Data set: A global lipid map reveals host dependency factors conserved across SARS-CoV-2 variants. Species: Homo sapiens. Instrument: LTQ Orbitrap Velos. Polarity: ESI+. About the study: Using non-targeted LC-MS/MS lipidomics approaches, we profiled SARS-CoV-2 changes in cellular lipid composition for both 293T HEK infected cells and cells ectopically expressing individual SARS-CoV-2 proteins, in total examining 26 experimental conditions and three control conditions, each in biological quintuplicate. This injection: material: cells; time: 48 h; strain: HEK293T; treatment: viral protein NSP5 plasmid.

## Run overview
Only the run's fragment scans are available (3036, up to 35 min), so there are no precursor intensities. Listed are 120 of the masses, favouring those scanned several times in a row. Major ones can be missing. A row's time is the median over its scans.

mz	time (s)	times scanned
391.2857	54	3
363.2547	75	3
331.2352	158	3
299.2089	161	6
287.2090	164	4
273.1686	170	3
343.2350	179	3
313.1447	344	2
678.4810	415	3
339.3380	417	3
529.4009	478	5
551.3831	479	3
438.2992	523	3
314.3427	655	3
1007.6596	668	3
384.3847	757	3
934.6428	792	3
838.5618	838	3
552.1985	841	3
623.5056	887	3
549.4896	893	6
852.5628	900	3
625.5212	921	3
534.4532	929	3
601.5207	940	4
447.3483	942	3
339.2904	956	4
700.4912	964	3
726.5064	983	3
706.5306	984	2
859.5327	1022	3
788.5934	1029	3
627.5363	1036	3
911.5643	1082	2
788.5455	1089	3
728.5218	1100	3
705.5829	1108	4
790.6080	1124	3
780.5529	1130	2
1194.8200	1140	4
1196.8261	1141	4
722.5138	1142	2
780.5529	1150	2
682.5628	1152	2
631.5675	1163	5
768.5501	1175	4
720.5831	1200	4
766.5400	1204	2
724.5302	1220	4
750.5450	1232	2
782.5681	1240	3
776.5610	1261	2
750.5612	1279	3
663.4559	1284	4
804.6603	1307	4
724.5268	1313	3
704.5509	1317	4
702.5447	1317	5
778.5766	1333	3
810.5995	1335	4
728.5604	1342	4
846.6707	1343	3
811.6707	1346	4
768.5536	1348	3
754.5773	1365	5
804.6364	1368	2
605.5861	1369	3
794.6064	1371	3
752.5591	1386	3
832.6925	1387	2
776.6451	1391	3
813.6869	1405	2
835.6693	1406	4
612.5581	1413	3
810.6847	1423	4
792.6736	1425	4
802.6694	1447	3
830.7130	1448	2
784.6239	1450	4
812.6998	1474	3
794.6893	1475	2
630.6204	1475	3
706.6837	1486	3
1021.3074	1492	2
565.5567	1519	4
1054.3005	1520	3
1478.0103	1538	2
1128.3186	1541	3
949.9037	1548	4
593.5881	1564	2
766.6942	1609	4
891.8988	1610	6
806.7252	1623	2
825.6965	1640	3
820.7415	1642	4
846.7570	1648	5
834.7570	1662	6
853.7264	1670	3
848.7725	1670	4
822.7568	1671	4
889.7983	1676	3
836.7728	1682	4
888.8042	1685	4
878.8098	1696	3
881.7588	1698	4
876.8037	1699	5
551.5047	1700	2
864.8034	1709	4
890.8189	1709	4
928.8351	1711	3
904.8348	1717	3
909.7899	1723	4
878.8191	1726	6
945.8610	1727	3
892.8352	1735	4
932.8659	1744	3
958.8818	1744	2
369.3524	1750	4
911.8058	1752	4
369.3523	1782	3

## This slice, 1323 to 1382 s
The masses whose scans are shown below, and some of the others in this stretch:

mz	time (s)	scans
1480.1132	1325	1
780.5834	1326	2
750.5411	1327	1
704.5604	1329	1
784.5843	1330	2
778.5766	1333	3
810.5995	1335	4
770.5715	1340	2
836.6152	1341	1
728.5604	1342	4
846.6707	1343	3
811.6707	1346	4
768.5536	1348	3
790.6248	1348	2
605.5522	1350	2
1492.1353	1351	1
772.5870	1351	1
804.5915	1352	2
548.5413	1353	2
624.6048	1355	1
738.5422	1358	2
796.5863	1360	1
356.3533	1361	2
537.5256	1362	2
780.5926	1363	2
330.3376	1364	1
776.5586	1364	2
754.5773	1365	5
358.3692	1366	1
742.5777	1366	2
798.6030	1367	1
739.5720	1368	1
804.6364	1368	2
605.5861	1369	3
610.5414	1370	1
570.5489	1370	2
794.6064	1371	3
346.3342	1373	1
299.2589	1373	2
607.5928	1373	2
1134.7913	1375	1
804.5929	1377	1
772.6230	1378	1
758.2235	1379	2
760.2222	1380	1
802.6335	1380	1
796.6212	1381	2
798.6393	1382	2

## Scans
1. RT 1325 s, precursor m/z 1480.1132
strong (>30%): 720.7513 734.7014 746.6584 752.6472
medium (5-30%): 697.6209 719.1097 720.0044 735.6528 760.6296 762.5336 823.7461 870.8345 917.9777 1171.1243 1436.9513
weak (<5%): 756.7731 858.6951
Best ion formula, uncertain: C84H157N2O14P2+. Another ion of the same compound would help confirm this. Much of the strong signal is not assigned to this ion.

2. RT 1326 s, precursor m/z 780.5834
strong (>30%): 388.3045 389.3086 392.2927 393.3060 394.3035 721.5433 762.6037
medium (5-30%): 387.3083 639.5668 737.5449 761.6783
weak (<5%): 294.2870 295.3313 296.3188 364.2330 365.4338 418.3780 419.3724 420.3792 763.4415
Best ion formula, uncertain: C45H81NO7P+. The selected precursor is its M+2 isotope peak.

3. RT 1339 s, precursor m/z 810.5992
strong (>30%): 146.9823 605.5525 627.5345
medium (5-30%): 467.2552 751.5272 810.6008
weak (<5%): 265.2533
Best ion formula, uncertain: C44H86NNaO8P+. A better scan would help confirm this.
Fragment ions: 810.6008 C44H86NNaO8P+ precursor; 751.5272 C41H77NaO8P+ (C3H9N lost); 605.5525 C39H73O4+; 467.2552 C23H41NaO6P+; 146.9823 C2H5NaO4P+

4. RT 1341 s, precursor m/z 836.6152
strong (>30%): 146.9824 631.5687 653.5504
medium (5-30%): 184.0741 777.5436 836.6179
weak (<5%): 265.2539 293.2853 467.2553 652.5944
C46H88NNaO8P+; most likely C46H88NO8P as [M+Na]+. No structure assigned. Class: Glycerophospholipids. A better scan would help confirm this.
Fragment ions: 836.6179 C46H88NNaO8P+ precursor; 777.5436 C43H79NaO8P+ (C3H9N lost); 631.5687 C41H75O4+; 467.2553 C23H41NaO6P+; 146.9824 C2H5NaO4P+

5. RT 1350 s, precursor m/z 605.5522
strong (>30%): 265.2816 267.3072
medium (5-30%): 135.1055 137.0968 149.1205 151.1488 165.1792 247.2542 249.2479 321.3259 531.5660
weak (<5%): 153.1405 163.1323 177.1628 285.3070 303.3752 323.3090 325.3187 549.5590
Best ion formula, uncertain: C39H73O4+. A better scan would help confirm this. Much of the strong signal is not assigned to this ion.

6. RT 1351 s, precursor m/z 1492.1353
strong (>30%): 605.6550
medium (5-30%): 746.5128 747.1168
Best ion formula, uncertain: C82H161N2O16P2+. Another ion of the same compound would help confirm this. Much of the strong signal is not assigned to this ion.

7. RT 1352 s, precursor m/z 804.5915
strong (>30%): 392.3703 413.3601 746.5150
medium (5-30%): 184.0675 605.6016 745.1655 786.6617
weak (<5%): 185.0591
Composition C47H83NO7P+; not identified further. A better scan would help confirm this.

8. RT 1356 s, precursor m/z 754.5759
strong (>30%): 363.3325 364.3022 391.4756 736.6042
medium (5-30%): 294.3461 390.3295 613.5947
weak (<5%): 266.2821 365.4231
Best ion formula, uncertain: C43H81NO7P+. Much of the strong signal is not assigned to this ion.

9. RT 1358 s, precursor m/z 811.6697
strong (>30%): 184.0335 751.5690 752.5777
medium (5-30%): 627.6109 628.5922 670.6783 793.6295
Best ion formula, uncertain: C47H92N2O6P+. A better scan would help confirm this. Much of the strong signal is not assigned to this ion.

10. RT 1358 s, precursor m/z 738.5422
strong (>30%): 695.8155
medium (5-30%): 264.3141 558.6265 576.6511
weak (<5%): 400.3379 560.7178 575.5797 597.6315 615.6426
Composition C40H78NNaO7P+; not identified further. A better scan would help confirm this. Much of the strong signal is not assigned to this ion.

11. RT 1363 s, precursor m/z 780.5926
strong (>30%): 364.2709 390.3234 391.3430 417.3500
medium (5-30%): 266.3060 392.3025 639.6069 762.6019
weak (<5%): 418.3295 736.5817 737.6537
Best ion formula, uncertain: C45H83NO7P+.

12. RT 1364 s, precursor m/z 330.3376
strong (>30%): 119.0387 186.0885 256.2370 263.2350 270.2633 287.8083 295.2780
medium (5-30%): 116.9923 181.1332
Best ion formula, uncertain: C20H44NO2+. Much of the strong signal is not assigned to this ion.

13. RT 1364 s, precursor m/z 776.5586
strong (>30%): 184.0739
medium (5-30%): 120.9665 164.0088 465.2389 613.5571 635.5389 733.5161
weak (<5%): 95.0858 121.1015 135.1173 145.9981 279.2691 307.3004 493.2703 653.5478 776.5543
Best ion formula, uncertain: C43H80NNaO7P+.
Fragment ions: 776.5543 C43H80NNaO7P+ precursor; 733.5161 C41H75NaO7P+ (C2H5N lost); 635.5389 C41H72NaO3+; 493.2703 C25H43NaO6P+; 465.2389 C23H39NaO6P+; 307.3004 C21H39O+; 279.2691 C19H35O+; 164.0088 C2H8NNaO4P+

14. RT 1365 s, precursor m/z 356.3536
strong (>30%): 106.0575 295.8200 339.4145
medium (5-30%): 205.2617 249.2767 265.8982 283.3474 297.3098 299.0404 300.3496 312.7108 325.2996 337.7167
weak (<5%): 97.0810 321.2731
Best ion formula, uncertain: C22H46NO2+. Much of the strong signal is not assigned to this ion.

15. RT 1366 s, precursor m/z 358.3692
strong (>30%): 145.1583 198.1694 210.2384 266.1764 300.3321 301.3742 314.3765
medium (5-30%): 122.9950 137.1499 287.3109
Best ion formula, uncertain: C22H48NO2+. Much of the strong signal is not assigned to this ion.

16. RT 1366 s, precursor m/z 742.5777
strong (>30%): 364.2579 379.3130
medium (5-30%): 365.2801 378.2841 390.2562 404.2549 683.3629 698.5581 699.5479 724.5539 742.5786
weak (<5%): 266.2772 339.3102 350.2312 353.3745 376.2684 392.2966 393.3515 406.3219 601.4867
Best ion formula, uncertain: C42H81NO7P+. A better scan would help confirm this.

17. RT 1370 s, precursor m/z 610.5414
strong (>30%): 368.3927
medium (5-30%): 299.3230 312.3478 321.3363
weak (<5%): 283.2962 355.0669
Best ion formula, uncertain: C37H72NO5+. A better scan would help confirm this.

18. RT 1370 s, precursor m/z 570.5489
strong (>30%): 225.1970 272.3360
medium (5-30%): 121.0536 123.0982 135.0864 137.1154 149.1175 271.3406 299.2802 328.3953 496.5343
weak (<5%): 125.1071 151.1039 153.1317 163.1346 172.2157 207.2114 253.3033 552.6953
Best ion formula, uncertain: C35H72NO4+. A better scan would help confirm this. Much of the strong signal is not assigned to this ion.

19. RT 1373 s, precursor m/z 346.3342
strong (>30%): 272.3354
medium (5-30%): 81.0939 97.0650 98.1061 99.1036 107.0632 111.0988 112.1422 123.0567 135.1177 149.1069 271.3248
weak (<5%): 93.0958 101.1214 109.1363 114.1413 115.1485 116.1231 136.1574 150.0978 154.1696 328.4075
Small ions: 135.1177 C10H15+, 97.0650 C6H9O+. Formula: undetermined. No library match.

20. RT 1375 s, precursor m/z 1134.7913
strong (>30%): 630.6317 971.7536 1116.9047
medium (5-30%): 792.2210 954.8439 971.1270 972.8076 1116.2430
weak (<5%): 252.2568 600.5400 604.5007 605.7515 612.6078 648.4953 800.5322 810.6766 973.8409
Best ion formula, uncertain: C60H112NO18+. A better scan would help confirm this.

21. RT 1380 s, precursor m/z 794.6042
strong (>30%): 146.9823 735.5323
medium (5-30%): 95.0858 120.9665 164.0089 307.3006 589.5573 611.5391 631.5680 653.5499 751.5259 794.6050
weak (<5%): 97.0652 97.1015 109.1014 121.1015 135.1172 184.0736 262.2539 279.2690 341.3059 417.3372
A weak lead: PC O-36:2, C44H86NO7P, [M+Na]+.
Fragment ions: 794.6050 C44H86NNaO7P+ precursor; 735.5323 C41H77NaO7P+ (C3H9N lost); 611.5391 C39H72NaO3+; 589.5573 C39H73O3+; 341.3059 C21H41O3+; 307.3006 C21H39O+; 279.2690 C19H35O+; 262.2539 C18H32N+; 164.0089 C2H8NNaO4P+; 146.9823 C2H5NaO4P+; 135.1172 C10H15+; 121.1015 C9H13+; 109.1014 C8H13+; 95.0858 C7H11+

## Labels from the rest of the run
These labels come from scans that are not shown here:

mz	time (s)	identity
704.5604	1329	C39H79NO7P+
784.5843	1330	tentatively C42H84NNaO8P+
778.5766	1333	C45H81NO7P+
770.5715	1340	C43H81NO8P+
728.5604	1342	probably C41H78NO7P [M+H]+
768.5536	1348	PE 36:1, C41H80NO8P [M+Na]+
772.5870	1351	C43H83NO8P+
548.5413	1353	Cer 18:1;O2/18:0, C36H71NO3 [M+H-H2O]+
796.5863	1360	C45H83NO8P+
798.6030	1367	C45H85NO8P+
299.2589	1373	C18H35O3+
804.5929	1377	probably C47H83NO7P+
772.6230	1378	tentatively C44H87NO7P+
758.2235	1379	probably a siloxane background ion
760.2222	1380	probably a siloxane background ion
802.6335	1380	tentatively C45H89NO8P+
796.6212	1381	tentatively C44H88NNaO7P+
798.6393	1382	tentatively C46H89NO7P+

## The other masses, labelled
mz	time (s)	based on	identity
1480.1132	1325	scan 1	tentatively C84H157N2O14P2+ (the spectrum may be mixed)
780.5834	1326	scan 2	perhaps an isotope peak of C45H81NO7P+
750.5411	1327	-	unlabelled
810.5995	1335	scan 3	tentatively C44H86NNaO8P+
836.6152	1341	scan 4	probably C46H88NO8P [M+Na]+
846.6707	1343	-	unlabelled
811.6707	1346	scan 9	tentatively C47H92N2O6P+ (the spectrum may be mixed)
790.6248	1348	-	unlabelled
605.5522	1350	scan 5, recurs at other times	tentatively C39H73O4+ (the spectrum may be mixed) (perhaps background, or a peak's tail)
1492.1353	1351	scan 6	tentatively C82H161N2O16P2+ (the spectrum may be mixed)
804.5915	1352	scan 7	probably C47H83NO7P+
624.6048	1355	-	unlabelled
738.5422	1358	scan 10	probably C40H78NNaO7P+ (the spectrum may be mixed)
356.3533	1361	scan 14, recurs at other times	tentatively C22H46NO2+ (the spectrum may be mixed) (perhaps background, or a peak's tail)
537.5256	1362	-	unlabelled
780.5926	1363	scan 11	tentatively C45H83NO7P+
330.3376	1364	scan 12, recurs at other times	tentatively C20H44NO2+ (the spectrum may be mixed) (perhaps background, or a peak's tail)
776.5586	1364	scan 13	tentatively C43H80NNaO7P+
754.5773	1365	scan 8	tentatively C43H81NO7P+ (the spectrum may be mixed)
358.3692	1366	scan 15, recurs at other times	tentatively C22H48NO2+ (the spectrum may be mixed) (perhaps background, or a peak's tail)
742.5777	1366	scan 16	tentatively C42H81NO7P+
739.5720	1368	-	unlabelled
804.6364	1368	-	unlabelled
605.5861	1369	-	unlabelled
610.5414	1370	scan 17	tentatively C37H72NO5+
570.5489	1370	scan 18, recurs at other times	tentatively C35H72NO4+ (the spectrum may be mixed) (perhaps background, or a peak's tail)
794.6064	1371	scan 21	tentatively PC O-36:2, C44H86NO7P [M+Na]+
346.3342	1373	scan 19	unlabelled
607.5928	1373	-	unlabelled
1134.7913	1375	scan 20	tentatively C60H112NO18+